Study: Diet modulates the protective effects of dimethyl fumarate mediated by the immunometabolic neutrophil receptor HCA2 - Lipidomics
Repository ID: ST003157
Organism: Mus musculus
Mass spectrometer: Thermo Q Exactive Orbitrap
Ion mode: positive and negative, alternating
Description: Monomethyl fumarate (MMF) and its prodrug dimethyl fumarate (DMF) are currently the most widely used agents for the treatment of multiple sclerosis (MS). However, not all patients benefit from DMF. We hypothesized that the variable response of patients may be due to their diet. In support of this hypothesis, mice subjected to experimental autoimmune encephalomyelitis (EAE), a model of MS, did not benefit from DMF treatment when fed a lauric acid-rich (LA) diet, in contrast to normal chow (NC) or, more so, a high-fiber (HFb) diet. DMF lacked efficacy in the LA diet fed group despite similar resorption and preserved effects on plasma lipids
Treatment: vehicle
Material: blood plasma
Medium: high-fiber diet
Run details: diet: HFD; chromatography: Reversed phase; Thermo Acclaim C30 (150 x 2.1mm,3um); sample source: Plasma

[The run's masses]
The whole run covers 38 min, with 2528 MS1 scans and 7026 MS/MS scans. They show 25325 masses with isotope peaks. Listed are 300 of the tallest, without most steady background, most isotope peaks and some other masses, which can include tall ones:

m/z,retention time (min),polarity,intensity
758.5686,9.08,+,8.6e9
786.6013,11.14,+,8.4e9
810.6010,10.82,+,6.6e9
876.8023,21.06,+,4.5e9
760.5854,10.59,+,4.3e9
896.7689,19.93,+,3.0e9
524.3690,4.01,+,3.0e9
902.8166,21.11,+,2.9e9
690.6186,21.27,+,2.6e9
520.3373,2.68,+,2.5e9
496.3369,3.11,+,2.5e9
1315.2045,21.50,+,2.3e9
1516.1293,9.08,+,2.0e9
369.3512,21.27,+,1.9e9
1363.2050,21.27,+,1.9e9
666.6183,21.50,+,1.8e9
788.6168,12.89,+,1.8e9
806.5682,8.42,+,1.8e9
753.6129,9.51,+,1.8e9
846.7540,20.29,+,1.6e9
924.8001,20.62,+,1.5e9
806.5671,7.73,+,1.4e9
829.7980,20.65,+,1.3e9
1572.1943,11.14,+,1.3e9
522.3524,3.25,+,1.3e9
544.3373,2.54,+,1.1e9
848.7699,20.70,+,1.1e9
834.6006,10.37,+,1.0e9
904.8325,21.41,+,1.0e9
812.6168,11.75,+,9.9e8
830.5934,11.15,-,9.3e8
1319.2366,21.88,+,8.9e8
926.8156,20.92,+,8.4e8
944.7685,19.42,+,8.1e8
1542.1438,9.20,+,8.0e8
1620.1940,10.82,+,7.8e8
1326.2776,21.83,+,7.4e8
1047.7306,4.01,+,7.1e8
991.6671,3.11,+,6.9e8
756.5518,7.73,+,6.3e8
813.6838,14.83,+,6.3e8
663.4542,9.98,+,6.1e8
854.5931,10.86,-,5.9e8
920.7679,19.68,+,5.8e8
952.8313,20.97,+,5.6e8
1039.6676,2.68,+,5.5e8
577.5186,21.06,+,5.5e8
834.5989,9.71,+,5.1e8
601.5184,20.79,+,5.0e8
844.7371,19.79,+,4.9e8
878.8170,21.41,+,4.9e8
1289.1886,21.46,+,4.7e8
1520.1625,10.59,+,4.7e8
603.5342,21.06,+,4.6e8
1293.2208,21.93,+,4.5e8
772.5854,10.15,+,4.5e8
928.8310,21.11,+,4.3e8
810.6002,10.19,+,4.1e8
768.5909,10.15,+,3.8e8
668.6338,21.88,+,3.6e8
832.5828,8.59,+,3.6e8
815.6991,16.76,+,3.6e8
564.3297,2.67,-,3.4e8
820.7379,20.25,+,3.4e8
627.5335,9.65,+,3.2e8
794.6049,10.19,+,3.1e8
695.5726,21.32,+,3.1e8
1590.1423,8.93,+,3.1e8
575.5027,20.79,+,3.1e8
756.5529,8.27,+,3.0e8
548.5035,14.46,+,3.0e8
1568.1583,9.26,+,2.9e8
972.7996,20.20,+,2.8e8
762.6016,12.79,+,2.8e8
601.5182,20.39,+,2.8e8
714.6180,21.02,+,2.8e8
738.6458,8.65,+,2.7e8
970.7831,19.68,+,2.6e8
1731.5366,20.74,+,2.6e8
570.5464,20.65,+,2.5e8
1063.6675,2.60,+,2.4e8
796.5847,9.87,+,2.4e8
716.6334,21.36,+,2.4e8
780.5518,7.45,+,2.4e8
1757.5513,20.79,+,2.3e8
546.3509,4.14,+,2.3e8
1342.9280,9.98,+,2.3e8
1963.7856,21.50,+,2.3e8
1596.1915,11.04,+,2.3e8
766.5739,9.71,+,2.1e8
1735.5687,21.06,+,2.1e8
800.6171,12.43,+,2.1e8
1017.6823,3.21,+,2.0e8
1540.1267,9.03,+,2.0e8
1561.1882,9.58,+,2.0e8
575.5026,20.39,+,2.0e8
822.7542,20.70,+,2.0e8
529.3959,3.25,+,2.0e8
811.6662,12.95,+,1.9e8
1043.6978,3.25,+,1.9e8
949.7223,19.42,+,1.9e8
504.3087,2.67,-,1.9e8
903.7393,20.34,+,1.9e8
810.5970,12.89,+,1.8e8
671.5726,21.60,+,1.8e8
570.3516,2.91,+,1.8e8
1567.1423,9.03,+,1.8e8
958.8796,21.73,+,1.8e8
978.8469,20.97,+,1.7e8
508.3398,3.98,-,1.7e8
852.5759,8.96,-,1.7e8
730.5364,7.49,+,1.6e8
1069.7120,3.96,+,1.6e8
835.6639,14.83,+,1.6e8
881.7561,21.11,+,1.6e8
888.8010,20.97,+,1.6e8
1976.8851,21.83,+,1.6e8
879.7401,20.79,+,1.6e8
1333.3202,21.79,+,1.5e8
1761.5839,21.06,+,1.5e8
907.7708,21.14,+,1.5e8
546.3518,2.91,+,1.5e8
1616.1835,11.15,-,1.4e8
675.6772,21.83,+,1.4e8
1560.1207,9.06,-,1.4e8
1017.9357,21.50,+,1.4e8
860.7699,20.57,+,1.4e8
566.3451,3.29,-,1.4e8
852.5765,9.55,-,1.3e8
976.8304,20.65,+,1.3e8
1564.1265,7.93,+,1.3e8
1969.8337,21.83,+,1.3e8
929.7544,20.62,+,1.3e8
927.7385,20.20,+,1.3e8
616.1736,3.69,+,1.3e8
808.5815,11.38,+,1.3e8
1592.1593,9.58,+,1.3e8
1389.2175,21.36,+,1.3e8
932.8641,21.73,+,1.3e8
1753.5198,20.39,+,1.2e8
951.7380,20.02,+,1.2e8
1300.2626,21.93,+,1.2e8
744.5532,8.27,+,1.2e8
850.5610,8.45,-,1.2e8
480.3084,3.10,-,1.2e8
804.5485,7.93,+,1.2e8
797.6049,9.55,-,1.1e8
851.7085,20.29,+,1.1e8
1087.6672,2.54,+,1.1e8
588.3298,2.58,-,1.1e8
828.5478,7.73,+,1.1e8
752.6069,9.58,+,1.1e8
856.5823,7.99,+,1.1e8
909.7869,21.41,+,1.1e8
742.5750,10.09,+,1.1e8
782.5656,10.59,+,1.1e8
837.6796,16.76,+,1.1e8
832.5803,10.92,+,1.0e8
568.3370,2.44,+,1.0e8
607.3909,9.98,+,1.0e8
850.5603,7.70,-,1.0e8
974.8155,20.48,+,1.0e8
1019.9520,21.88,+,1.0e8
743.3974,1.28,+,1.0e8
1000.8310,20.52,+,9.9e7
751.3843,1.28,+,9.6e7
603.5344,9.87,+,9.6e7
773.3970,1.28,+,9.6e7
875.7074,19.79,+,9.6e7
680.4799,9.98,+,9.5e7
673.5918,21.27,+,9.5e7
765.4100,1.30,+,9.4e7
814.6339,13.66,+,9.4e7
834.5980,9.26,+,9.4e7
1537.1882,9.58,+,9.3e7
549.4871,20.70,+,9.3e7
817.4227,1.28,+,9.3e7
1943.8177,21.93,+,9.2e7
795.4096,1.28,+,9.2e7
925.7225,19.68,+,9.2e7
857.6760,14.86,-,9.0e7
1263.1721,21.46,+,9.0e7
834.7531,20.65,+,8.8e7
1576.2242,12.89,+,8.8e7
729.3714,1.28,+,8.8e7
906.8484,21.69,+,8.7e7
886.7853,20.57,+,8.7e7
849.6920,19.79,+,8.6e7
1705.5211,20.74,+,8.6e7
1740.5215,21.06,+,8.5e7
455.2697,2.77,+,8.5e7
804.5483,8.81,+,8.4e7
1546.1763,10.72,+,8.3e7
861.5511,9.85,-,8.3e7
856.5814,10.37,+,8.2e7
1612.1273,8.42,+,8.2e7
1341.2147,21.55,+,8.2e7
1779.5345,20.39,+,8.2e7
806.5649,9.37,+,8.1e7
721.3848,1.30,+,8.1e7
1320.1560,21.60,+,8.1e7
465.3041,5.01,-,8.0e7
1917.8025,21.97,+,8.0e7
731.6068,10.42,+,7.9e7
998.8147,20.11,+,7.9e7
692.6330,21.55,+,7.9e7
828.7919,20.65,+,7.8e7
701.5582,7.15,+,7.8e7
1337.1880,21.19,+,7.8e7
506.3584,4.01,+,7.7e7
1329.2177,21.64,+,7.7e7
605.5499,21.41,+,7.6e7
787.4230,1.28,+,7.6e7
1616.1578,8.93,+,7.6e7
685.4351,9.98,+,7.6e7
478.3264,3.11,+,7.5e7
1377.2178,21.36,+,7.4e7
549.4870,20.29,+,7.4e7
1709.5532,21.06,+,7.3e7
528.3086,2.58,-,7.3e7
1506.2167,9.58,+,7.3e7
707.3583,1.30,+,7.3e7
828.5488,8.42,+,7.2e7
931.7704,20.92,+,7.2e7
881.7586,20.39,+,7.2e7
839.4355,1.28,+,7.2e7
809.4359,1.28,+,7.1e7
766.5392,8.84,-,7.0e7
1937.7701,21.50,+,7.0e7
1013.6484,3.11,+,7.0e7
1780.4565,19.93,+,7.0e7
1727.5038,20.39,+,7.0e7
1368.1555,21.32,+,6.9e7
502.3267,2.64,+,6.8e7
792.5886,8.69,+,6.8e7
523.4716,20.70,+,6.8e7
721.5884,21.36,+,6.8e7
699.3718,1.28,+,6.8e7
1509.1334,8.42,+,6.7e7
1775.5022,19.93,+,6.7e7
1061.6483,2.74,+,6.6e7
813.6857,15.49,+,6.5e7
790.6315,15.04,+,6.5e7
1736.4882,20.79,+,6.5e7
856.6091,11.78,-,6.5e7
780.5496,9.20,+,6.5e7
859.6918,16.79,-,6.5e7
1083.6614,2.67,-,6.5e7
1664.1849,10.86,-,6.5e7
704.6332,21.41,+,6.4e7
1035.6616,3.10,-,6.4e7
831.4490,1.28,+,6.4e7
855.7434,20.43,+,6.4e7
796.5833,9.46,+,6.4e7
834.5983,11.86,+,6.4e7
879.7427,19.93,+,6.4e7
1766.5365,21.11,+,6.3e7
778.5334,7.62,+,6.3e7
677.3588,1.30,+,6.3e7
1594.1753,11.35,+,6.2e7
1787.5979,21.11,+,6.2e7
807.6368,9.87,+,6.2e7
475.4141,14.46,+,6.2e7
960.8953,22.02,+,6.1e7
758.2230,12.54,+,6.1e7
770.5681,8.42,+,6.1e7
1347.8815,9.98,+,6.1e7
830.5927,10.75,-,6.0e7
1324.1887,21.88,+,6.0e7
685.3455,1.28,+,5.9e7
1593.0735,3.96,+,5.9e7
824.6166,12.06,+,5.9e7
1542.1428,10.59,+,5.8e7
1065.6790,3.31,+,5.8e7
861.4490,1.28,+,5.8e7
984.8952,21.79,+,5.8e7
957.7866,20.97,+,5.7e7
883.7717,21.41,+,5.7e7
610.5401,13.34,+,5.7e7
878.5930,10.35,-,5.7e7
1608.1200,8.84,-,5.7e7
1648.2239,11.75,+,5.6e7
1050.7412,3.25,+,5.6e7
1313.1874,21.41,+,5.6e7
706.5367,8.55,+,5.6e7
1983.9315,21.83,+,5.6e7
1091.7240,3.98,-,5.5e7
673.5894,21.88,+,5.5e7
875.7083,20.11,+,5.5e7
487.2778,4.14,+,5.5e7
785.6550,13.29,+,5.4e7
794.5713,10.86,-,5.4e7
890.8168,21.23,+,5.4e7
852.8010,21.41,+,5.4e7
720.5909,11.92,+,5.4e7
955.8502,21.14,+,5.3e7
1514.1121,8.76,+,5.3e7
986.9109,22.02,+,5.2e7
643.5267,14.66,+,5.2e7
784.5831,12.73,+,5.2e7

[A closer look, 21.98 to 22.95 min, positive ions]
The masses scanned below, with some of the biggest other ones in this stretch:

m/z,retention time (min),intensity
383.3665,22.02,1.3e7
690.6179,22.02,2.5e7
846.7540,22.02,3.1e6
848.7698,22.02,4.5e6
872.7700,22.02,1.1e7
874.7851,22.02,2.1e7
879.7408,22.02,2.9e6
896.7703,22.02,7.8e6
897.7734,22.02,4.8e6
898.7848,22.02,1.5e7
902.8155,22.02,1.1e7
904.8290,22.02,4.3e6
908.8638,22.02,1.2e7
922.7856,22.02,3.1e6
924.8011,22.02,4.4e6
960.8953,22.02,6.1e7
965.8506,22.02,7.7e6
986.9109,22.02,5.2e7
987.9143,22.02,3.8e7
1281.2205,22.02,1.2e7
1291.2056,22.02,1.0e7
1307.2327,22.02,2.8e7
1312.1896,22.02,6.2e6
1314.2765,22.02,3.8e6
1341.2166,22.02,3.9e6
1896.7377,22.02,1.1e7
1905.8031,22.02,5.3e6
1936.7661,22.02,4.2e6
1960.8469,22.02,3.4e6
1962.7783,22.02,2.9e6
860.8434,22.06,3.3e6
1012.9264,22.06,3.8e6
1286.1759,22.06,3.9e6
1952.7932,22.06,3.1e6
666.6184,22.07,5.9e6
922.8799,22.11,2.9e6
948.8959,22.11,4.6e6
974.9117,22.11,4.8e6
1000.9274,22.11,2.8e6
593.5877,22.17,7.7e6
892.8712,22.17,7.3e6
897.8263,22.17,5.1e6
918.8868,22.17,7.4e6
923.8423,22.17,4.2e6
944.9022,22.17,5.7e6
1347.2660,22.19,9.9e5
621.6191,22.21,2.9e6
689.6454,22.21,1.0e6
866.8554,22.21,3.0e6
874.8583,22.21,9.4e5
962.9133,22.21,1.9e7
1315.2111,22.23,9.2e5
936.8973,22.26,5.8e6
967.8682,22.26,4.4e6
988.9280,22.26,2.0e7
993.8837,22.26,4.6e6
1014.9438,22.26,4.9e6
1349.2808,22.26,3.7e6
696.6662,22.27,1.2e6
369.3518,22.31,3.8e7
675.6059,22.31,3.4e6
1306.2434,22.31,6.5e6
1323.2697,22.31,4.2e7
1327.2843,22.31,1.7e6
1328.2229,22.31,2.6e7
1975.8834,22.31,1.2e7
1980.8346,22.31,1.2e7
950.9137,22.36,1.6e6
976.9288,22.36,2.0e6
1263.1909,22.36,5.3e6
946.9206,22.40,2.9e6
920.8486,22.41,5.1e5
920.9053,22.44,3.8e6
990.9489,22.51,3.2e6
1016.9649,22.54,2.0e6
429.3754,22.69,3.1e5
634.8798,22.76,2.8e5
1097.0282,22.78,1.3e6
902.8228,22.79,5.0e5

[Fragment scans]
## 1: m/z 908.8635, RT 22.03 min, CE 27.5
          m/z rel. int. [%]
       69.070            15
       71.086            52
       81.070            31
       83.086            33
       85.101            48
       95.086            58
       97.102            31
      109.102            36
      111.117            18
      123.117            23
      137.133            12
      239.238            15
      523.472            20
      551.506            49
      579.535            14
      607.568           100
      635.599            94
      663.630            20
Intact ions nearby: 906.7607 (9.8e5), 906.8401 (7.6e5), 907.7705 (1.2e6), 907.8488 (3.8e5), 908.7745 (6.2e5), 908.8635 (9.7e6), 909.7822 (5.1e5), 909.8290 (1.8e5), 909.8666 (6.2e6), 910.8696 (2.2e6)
Lipid: TG 54:0 (C57H110O6, [M+NH4]+). Sum composition; the individual chains are not resolved.
Peak assignments:
- 69.070 C5H9+
- 71.086 C5H11+
- 81.070 C6H9+
- 83.086 C6H11+
- 85.101 C6H13+
- 95.086 C7H11+
- 97.102 C7H13+
- 109.102 C8H13+
- 111.117 C8H15+
- 123.117 C9H15+
- 137.133 C10H17+
- 239.238 C16H31O+
- 523.472 C33H63O4+
- 551.506 C35H67O4+
- 579.535 C37H71O4+
- 607.568 C39H75O4+
- 635.599 C41H79O4+
- 663.630 C43H83O4+

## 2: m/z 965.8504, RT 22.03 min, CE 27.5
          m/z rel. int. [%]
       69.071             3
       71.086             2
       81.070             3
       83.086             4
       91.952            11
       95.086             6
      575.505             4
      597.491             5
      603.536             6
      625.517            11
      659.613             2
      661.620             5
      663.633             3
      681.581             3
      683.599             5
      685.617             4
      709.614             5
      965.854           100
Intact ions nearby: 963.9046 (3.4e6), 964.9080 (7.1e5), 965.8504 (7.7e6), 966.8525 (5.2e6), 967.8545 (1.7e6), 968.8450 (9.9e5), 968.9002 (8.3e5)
The ion is C61H114NaO6+. Likely class: Glycerolipids. This ion alone may not settle the call.
Peak assignments:
- 69.071 C5H9+
- 71.086 C5H11+
- 81.070 C6H9+
- 83.086 C6H11+
- 95.086 C7H11+
- 597.491 C37H66NaO4+
- 625.517 C39H70NaO4+
- 659.613 C45H80NaO+
- 661.620 C43H81O4+
- 681.581 C43H78NaO4+
- 709.614 C45H82NaO4+
- 965.854 precursor

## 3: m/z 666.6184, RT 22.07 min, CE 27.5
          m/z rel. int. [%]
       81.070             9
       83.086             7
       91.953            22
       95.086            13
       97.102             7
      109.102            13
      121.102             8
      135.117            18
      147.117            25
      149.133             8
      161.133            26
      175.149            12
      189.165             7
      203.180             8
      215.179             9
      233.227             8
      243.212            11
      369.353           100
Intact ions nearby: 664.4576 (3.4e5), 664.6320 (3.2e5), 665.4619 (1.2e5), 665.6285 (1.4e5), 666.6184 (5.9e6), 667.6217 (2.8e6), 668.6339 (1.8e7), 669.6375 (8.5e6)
[M+NH4]+ of CE 18:2, C45H76O2 (rule-based lipid annotation).
Peak assignments:
- 81.070 C6H9+
- 83.086 C6H11+
- 95.086 C7H11+
- 97.102 C7H13+
- 109.102 C8H13+
- 121.102 C9H13+
- 135.117 C10H15+
- 147.117 C11H15+
- 149.133 C11H17+
- 161.133 C12H17+
- 175.149 C13H19+
- 189.165 C14H21+
- 203.180 C15H23+
- 215.179 C16H23+
- 233.227 C17H29+
- 243.212 C18H27+
- 369.353 C27H45+

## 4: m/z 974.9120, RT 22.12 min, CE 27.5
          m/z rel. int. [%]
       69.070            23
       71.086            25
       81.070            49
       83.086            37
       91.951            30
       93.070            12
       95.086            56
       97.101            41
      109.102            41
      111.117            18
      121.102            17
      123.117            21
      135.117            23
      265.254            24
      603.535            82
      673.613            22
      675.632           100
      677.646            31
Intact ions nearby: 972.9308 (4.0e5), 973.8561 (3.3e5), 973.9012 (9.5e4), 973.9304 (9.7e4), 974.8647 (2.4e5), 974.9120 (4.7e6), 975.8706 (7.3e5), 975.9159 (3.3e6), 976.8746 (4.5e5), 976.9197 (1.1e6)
[M+NH4]+ of TG 59:2, C62H116O6 (rule-based lipid annotation).
Peak assignments:
- 69.070 C5H9+
- 71.086 C5H11+
- 81.070 C6H9+
- 83.086 C6H11+
- 93.070 C7H9+
- 95.086 C7H11+
- 97.101 C7H13+
- 109.102 C8H13+
- 111.117 C8H15+
- 121.102 C9H13+
- 123.117 C9H15+
- 135.117 C10H15+
- 265.254 C18H33O+
- 603.535 C39H71O4+
- 673.613 C44H81O4+
- 675.632 C44H83O4+
- 677.646 C44H85O4+

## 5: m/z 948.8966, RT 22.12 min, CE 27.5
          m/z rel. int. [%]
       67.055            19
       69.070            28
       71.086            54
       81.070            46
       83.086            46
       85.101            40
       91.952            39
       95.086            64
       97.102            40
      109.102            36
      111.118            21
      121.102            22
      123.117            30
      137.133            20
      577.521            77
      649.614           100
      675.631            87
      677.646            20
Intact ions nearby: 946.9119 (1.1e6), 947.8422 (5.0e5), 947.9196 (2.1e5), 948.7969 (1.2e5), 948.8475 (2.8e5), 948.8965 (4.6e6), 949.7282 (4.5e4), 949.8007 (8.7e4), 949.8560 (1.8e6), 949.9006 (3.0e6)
triacylglycerol; TG 57:1; C60H114O6; [M+NH4]+. Sum composition; the individual chains are not resolved.
Peak assignments:
- 67.055 C5H7+
- 69.070 C5H9+
- 71.086 C5H11+
- 81.070 C6H9+
- 83.086 C6H11+
- 85.101 C6H13+
- 95.086 C7H11+
- 97.102 C7H13+
- 109.102 C8H13+
- 111.118 C8H15+
- 121.102 C9H13+
- 123.117 C9H15+
- 137.133 C10H17+
- 577.521 C37H69O4+
- 649.614 C42H81O4+
- 675.631 C44H83O4+
- 677.646 C44H85O4+

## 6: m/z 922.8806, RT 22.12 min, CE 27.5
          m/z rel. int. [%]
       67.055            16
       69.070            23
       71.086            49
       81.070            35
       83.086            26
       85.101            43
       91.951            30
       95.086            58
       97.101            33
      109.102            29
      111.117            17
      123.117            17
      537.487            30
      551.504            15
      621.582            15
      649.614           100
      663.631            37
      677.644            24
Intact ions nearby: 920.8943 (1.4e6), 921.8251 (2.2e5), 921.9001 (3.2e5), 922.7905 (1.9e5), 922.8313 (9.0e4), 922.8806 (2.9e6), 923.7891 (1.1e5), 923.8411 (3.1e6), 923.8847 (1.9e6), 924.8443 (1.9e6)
Level 3: TG 55:0 | C58H112O6 | [M+NH4]+. Only the total of carbons and double bonds is known.
Peak assignments:
- 67.055 C5H7+
- 69.070 C5H9+
- 71.086 C5H11+
- 81.070 C6H9+
- 83.086 C6H11+
- 85.101 C6H13+
- 95.086 C7H11+
- 97.101 C7H13+
- 109.102 C8H13+
- 111.117 C8H15+
- 123.117 C9H15+
- 537.487 C34H65O4+
- 551.504 C35H67O4+
- 621.582 C40H77O4+
- 649.614 C42H81O4+
- 663.631 C43H83O4+
- 677.644 C44H85O4+

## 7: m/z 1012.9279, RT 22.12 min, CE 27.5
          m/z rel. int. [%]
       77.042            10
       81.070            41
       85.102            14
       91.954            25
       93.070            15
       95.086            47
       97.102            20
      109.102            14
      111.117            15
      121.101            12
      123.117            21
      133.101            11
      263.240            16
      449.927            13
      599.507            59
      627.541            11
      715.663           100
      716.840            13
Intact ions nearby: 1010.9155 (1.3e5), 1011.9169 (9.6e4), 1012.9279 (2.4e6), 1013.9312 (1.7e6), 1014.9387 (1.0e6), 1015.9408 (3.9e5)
triacylglycerol; TG 62:4; C65H118O6; [M+NH4]+.
Peak assignments:
- 81.070 C6H9+
- 85.102 C6H13+
- 93.070 C7H9+
- 95.086 C7H11+
- 97.102 C7H13+
- 109.102 C8H13+
- 111.117 C8H15+
- 121.101 C9H13+
- 123.117 C9H15+
- 133.101 C10H13+
- 263.240 C18H31O+
- 599.507 C39H67O4+
- 627.541 C41H71O4+
- 715.663 C47H87O4+

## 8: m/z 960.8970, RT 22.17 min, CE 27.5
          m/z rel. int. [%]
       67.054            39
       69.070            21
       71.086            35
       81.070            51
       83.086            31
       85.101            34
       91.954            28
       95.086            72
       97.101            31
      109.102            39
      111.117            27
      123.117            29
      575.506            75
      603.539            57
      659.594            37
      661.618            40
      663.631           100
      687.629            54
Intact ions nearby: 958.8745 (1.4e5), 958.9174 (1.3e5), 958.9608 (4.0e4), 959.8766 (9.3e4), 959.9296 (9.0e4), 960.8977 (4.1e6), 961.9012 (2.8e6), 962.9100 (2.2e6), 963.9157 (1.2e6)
Lipid: TG 58:2 (C61H114O6, [M+NH4]+). Sum composition; the individual chains are not resolved.
Peak assignments:
- 67.054 C5H7+
- 69.070 C5H9+
- 71.086 C5H11+
- 81.070 C6H9+
- 83.086 C6H11+
- 85.101 C6H13+
- 95.086 C7H11+
- 97.101 C7H13+
- 109.102 C8H13+
- 111.117 C8H15+
- 123.117 C9H15+
- 575.506 C37H67O4+
- 603.539 C39H71O4+
- 661.618 C43H81O4+
- 663.631 C43H83O4+
- 687.629 C45H83O4+

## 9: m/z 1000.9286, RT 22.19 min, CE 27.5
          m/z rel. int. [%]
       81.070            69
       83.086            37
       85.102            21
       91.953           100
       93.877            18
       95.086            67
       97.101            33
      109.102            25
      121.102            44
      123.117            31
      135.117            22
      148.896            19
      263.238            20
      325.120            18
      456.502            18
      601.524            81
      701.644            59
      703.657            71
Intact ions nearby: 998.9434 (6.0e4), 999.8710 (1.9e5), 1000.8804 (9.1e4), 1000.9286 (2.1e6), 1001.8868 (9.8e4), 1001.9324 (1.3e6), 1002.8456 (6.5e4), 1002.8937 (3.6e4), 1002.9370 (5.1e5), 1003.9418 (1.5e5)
[M+NH4]+ of TG 61:3, C64H118O6 (rule-based lipid annotation).
Peak assignments:
- 81.070 C6H9+
- 83.086 C6H11+
- 85.102 C6H13+
- 95.086 C7H11+
- 97.101 C7H13+
- 109.102 C8H13+
- 121.102 C9H13+
- 123.117 C9H15+
- 135.117 C10H15+
- 263.238 C18H31O+
- 601.524 C39H69O4+
- 701.644 C46H85O4+
- 703.657 C46H87O4+

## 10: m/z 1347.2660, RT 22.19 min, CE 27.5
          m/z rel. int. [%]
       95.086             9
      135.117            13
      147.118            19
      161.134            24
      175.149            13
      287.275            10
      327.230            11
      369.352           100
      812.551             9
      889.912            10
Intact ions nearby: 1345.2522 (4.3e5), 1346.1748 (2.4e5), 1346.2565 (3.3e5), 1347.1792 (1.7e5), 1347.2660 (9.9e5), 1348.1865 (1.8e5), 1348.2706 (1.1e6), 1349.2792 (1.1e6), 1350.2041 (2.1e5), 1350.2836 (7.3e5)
Likely SE 28:1/18:1, CCCCCCC=CCCCCCCCCCC(=O)OC1CCC2(C)C(=CCC3C2CCC2(C)C(C(C)CCC(C)C(C)C)CCC32)C1 or a close isomer (C46H80O2, [2M+NH4]+). This ion alone may not settle the call.
Peak assignments:
- 95.086 C7H11+
- 135.117 C10H15+
- 147.118 C11H15+
- 161.134 C12H17+
- 175.149 C13H19+
- 287.275 C21H35+
- 327.230 C22H31O2+
- 369.352 C27H45+
- 889.912 C63H117O+

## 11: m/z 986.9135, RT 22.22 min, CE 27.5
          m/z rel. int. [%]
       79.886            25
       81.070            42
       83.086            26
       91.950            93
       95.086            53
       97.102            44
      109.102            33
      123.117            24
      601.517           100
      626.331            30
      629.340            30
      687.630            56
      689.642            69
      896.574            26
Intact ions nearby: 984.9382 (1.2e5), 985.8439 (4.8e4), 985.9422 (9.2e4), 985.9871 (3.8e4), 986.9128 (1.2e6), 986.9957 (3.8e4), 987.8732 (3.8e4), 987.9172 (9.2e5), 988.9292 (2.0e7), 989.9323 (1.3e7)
triacylglycerol; TG 60:3; C63H116O6; [M+NH4]+. Only the total of carbons and double bonds is known.
Peak assignments:
- 81.070 C6H9+
- 83.086 C6H11+
- 95.086 C7H11+
- 97.102 C7H13+
- 109.102 C8H13+
- 123.117 C9H15+
- 601.517 C39H69O4+
- 687.630 C45H83O4+
- 689.642 C45H85O4+

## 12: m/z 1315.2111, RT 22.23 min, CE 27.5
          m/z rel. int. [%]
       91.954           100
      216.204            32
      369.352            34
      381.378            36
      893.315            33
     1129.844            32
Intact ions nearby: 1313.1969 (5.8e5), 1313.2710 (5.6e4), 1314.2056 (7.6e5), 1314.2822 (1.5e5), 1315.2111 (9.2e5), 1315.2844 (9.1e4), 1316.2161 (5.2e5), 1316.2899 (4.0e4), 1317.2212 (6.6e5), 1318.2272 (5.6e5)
Ion formula probably C90H156NO4+. This ion alone may not settle the call. Much of the strong signal is not assigned to this ion.

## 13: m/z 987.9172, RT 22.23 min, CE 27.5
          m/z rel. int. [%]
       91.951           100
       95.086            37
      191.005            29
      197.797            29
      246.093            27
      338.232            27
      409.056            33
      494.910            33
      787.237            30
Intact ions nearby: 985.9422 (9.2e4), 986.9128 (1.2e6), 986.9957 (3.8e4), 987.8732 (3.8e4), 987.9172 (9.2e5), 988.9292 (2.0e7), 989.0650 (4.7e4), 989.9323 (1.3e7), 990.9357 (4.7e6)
Ion formula probably C63H120NO6+. What was isolated is the M+1 isotope of that ion.

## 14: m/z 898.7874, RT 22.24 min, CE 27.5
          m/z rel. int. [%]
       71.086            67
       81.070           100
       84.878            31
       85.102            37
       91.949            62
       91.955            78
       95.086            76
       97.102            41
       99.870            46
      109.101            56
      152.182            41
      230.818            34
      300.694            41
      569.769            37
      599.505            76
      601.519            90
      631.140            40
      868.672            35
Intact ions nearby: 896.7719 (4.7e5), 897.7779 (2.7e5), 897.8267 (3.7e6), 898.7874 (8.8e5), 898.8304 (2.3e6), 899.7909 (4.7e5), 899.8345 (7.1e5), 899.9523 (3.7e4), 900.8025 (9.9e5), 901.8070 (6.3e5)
Ion formula probably C57H104NO6+.
Peak assignments:
- 71.086 C5H11+
- 81.070 C6H9+
- 85.102 C6H13+
- 95.086 C7H11+
- 97.102 C7H13+
- 109.101 C8H13+
- 599.505 C39H67O4+
- 601.519 C39H69O4+

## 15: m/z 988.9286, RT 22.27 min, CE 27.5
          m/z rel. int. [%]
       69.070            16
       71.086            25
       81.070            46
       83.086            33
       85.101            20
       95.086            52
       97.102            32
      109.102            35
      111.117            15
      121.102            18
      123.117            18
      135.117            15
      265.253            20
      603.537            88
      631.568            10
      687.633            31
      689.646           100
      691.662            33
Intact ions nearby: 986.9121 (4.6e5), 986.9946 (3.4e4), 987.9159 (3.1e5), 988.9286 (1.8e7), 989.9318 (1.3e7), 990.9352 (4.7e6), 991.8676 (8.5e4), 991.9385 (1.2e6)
triacylglycerol; TG 60:2; C63H118O6; [M+NH4]+. Only the total of carbons and double bonds is known.
Peak assignments:
- 69.070 C5H9+
- 71.086 C5H11+
- 81.070 C6H9+
- 83.086 C6H11+
- 85.101 C6H13+
- 95.086 C7H11+
- 97.102 C7H13+
- 109.102 C8H13+
- 111.117 C8H15+
- 121.102 C9H13+
- 123.117 C9H15+
- 135.117 C10H15+
- 265.253 C18H33O+
- 603.537 C39H71O4+
- 631.568 C41H75O4+
- 687.633 C45H83O4+
- 689.646 C45H85O4+
- 691.662 C45H87O4+

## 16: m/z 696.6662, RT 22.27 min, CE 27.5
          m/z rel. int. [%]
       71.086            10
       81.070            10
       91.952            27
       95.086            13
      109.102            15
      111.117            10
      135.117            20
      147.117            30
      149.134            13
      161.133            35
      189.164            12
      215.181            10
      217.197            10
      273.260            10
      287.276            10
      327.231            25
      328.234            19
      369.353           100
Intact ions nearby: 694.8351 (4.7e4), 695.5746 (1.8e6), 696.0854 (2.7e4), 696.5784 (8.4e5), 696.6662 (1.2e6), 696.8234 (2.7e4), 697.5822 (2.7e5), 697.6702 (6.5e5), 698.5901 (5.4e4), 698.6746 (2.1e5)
cholesteryl ester; CE 20:1; C47H82O2; [M+NH4]+. The chain is known only by its carbons and double bonds.
Peak assignments:
- 71.086 C5H11+
- 81.070 C6H9+
- 95.086 C7H11+
- 109.102 C8H13+
- 111.117 C8H15+
- 135.117 C10H15+
- 147.117 C11H15+
- 149.134 C11H17+
- 161.133 C12H17+
- 189.164 C14H21+
- 215.181 C16H23+
- 217.197 C16H25+
- 273.260 C20H33+
- 287.276 C21H35+
- 327.231 C22H31O2+
- 369.353 C27H45+

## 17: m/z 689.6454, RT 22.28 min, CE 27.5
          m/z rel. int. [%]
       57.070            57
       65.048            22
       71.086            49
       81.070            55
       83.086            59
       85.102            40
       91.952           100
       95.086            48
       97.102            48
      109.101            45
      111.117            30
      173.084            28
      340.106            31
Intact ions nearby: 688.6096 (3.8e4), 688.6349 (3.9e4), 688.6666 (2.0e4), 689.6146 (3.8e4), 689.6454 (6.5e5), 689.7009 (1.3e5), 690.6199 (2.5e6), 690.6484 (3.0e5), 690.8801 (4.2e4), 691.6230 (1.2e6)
Comes out with scan 15, which has this ion among its fragments, so it may be a piece formed before the scan. Without that clue: Ion formula probably C45H85O4+.
Peak assignments:
- 57.070 C4H9+
- 71.086 C5H11+
- 81.070 C6H9+
- 83.086 C6H11+
- 85.102 C6H13+
- 95.086 C7H11+
- 97.102 C7H13+
- 109.101 C8H13+
- 111.117 C8H15+

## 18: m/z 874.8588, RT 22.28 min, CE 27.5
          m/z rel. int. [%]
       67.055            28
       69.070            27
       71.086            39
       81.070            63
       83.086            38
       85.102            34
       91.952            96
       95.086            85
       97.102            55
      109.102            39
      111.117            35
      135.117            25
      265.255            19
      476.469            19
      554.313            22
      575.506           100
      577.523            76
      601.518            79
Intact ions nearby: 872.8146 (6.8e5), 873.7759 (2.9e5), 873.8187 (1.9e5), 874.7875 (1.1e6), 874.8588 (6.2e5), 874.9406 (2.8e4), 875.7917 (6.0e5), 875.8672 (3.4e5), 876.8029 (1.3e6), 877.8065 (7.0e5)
Low-mass fragments fit 135.117 C10H15+, 111.117 C8H15+, 109.102 C8H13+, 97.102 C7H13+, 95.086 C7H11+, 85.102 C6H13+, 83.086 C6H11+, 81.070 C6H9+, 71.086 C5H11+, 69.070 C5H9+, 67.055 C5H7+. No formula scored well. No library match. The spectrum may be mixed.

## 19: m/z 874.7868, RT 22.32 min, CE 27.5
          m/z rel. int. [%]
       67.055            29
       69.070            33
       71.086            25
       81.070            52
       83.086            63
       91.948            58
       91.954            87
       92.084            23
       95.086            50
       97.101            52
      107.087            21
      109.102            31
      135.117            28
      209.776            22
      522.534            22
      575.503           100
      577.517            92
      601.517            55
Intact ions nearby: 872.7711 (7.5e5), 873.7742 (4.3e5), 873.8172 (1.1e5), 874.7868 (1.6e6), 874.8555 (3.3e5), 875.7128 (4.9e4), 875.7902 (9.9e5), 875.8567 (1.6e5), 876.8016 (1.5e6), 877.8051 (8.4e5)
triacylglycerol; TG 52:3; C55H100O6; [M+NH4]+.
Peak assignments:
- 67.055 C5H7+
- 69.070 C5H9+
- 71.086 C5H11+
- 81.070 C6H9+
- 83.086 C6H11+
- 95.086 C7H11+
- 97.101 C7H13+
- 107.087 C8H11+
- 109.102 C8H13+
- 135.117 C10H15+
- 575.503 C37H67O4+
- 577.517 C37H69O4+
- 601.517 C39H69O4+

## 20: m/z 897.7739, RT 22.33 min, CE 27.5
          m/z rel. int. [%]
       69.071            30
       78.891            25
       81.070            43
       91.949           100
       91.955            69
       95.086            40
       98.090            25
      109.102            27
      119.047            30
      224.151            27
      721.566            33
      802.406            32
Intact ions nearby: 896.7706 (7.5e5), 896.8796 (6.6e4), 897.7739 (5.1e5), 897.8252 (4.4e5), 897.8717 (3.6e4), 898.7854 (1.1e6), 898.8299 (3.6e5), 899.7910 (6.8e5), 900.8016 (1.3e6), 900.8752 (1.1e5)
The ion is C57H102NO6+. What was isolated is the M+1 isotope of that ion.

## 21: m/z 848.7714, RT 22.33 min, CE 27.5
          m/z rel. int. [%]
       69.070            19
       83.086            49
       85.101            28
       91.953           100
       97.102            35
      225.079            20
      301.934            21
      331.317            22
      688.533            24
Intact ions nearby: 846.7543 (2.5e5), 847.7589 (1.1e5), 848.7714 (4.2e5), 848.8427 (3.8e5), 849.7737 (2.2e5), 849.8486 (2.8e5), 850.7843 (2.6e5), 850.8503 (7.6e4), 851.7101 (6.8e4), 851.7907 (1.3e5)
Ion formula probably C53H102NO6+. Much of the strong signal is not assigned to this ion.

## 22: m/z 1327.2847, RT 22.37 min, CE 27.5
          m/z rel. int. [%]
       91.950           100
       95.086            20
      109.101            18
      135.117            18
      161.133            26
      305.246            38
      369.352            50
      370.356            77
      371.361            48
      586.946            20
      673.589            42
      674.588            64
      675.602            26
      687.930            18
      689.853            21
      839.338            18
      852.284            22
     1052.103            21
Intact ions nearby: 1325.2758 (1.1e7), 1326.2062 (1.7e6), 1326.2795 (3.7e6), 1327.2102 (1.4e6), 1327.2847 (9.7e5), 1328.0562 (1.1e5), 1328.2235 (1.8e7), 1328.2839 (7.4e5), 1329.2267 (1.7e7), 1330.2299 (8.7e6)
Low-mass fragments fit 161.133 C12H17+, 135.117 C10H15+, 109.101 C8H13+, 95.086 C7H11+. No formula scored well. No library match. The spectrum may be mixed.

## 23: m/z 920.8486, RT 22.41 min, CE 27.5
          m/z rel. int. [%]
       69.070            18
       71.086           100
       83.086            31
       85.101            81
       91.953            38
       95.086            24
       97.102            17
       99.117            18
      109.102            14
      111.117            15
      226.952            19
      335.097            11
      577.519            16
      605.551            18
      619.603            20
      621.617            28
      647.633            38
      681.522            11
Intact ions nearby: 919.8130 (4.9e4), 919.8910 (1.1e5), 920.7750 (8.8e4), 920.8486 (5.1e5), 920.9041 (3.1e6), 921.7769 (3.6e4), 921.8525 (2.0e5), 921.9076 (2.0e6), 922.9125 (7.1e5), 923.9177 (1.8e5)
Low-mass fragments fit 111.117 C8H15+, 109.102 C8H13+, 99.117 C7H15+, 97.102 C7H13+, 95.086 C7H11+, 85.101 C6H13+, 83.086 C6H11+, 71.086 C5H11+, 69.070 C5H9+. No formula scored well. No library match. The spectrum may be mixed.

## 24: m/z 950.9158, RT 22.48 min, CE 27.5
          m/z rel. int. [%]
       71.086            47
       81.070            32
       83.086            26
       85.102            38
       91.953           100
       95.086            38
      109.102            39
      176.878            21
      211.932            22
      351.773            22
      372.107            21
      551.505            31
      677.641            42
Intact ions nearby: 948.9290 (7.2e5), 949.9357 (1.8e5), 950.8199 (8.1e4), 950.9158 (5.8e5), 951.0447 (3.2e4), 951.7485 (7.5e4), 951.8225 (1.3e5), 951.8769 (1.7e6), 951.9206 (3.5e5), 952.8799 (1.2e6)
triacylglycerol; TG 57:0; C60H116O6; [M+NH4]+.
Peak assignments:
- 71.086 C5H11+
- 81.070 C6H9+
- 83.086 C6H11+
- 85.102 C6H13+
- 95.086 C7H11+
- 109.102 C8H13+
- 551.505 C35H67O4+
- 677.641 C44H85O4+

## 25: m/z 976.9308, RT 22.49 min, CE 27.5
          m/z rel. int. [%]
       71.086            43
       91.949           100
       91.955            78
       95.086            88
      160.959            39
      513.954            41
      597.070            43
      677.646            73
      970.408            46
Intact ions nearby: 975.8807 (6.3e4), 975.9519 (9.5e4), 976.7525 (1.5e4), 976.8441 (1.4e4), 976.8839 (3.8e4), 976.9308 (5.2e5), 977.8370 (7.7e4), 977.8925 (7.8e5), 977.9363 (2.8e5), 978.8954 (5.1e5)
Ion formula probably C62H122NO6+. Much of the strong signal is not assigned to this ion.

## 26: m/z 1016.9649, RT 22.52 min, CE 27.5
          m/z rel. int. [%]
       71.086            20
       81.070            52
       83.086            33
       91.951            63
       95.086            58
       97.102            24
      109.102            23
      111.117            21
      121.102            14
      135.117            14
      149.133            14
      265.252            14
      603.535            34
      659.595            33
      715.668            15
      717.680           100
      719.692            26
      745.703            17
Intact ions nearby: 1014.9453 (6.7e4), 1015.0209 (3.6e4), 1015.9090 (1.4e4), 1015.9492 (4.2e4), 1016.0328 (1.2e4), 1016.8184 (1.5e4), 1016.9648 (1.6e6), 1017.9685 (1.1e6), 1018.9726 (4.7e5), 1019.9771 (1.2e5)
Ion formula probably C65H126NO6+.
Peak assignments:
- 71.086 C5H11+
- 81.070 C6H9+
- 83.086 C6H11+
- 95.086 C7H11+
- 97.102 C7H13+
- 109.102 C8H13+
- 111.117 C8H15+
- 121.102 C9H13+
- 135.117 C10H15+
- 149.133 C11H17+
- 265.252 C18H33O+
- 603.535 C39H71O4+
- 659.595 C43H79O4+
- 717.680 C47H89O4+
- 719.692 C47H91O4+
- 745.703 C49H93O4+

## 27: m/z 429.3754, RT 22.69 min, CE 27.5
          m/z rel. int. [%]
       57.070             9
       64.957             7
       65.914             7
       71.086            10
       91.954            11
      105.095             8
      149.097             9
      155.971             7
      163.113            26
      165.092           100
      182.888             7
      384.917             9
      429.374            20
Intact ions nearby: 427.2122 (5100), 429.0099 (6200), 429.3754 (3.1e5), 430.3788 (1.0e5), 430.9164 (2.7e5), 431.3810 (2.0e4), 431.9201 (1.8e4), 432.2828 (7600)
Ion formula probably C29H49O2+.
Peak assignments:
- 57.070 C4H9+
- 71.086 C5H11+
- 149.097 C10H13O+
- 163.113 C11H15O+
- 165.092 C10H13O2+
- 429.374 precursor

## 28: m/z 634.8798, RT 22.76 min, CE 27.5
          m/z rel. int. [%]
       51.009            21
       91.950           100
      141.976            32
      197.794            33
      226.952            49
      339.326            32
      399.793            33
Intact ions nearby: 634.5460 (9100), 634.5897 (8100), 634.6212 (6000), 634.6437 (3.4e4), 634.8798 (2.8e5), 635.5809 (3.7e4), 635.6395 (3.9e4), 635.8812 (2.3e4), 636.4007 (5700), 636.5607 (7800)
Likely salt cluster ion.

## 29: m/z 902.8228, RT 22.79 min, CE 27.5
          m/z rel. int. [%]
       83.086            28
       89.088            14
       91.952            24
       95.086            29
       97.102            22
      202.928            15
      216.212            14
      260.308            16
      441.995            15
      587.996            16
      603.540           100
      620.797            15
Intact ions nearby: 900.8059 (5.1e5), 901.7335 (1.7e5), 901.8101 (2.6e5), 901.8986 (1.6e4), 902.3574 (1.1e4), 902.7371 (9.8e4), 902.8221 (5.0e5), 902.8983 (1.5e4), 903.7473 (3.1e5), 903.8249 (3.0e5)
Ion formula probably C57H108NO6+.
Peak assignments:
- 83.086 C6H11+
- 95.086 C7H11+
- 97.102 C7H13+
- 603.540 C39H71O4+

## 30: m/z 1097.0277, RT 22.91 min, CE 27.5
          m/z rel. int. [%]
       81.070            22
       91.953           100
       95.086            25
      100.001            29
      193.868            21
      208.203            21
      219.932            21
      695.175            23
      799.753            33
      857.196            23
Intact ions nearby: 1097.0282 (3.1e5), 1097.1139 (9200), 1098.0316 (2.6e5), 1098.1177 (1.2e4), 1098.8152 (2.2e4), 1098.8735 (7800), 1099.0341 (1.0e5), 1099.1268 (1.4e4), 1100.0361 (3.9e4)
Ion formula probably C71H134NO6+. A better scan would help confirm this. Much of the strong signal is not assigned to this ion.

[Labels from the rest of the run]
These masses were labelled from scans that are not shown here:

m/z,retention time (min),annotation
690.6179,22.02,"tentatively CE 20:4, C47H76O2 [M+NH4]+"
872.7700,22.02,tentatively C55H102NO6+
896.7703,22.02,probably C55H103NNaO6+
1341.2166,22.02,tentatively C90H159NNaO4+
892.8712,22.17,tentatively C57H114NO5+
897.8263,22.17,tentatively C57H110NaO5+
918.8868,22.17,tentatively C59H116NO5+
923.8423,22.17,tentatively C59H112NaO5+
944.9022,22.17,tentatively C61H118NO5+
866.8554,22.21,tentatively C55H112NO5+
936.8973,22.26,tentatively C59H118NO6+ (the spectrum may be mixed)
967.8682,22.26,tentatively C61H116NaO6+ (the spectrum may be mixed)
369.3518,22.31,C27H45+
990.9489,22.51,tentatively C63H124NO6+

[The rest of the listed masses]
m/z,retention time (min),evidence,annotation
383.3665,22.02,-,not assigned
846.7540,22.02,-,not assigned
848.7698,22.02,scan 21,tentatively C53H102NO6+ (the spectrum may be mixed)
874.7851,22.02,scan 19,"TG 52:3, C55H100O6 [M+NH4]+"
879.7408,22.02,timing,probably [M+Na]+ of the molecule that gives 874.7851 (TG 52:3)
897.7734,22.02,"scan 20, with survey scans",probably an isotope peak of 896.7703
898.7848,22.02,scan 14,tentatively C57H104NO6+
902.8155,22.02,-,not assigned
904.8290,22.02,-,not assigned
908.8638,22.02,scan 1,"TG 54:0, C57H110O6 [M+NH4]+"
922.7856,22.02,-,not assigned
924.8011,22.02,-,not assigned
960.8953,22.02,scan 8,"TG 58:2, C61H114O6 [M+NH4]+"
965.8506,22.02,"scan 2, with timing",probably [M+Na]+ of the molecule that gives 960.8953 (TG 58:2)
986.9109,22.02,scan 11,"TG 60:3, C63H116O6 [M+NH4]+"
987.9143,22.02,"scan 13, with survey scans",probably an isotope peak of 986.9109
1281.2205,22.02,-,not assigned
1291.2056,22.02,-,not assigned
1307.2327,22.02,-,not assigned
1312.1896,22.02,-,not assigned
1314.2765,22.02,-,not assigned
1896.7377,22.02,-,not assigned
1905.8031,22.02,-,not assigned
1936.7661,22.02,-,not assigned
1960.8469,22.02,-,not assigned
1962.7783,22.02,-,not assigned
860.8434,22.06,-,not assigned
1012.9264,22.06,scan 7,"TG 62:4, C65H118O6 [M+NH4]+"
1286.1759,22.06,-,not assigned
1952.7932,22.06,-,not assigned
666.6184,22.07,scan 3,"CE 18:2, C45H76O2 [M+NH4]+"
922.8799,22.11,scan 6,"TG 55:0, C58H112O6 [M+NH4]+"
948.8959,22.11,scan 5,"TG 57:1, C60H114O6 [M+NH4]+"
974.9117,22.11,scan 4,"TG 59:2, C62H116O6 [M+NH4]+"
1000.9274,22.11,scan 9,"TG 61:3, C64H118O6 [M+NH4]+"
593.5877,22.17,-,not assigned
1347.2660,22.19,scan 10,"likely SE 28:1/18:1 or an isomer, C46H80O2 [2M+NH4]+"
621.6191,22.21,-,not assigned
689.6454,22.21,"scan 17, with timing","C45H85O4+, probably an in-source fragment of the molecule that gives 988.9280 (TG 60:2)"
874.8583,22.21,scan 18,not assigned
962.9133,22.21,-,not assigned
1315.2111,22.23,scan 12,tentatively C90H156NO4+ (the spectrum may be mixed)
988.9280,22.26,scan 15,"TG 60:2, C63H118O6 [M+NH4]+"
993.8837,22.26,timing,probably [M+Na]+ of the molecule that gives 988.9280 (TG 60:2)
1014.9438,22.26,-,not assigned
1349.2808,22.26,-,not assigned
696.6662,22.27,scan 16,"CE 20:1, C47H82O2 [M+NH4]+"
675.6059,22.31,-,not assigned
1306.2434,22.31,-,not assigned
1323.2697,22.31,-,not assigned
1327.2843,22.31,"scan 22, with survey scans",probably an isotope peak of 1323.2697
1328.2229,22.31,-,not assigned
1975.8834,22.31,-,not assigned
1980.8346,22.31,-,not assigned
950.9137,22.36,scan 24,"TG 57:0, C60H116O6 [M+NH4]+"
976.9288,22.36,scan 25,tentatively C62H122NO6+ (the spectrum may be mixed)
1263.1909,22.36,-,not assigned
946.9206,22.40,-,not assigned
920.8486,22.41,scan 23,not assigned
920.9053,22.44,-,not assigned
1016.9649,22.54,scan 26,tentatively C65H126NO6+
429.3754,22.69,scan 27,tentatively C29H49O2+
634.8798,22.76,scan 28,probably a salt cluster ion
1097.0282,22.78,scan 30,tentatively C71H134NO6+ (the spectrum may be mixed)
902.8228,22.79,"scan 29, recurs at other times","tentatively C57H108NO6+ (perhaps background, or a peak's tail)"

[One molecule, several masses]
- At 22.02 min, 2 masses probably come from one molecule, TG 58:2 (C61H114O6): 960.8953 [M+NH4]+ and 965.8506 [M+Na]+.
- At 22.02 min, 2 masses probably come from one molecule, TG 52:3 (C55H100O6): 874.7851 [M+NH4]+ and 879.7408 [M+Na]+.
- At 22.26 min, 3 masses probably come from one molecule, TG 60:2 (C63H118O6): 988.9280 [M+NH4]+, 993.8837 [M+Na]+ and 689.6454 fragment.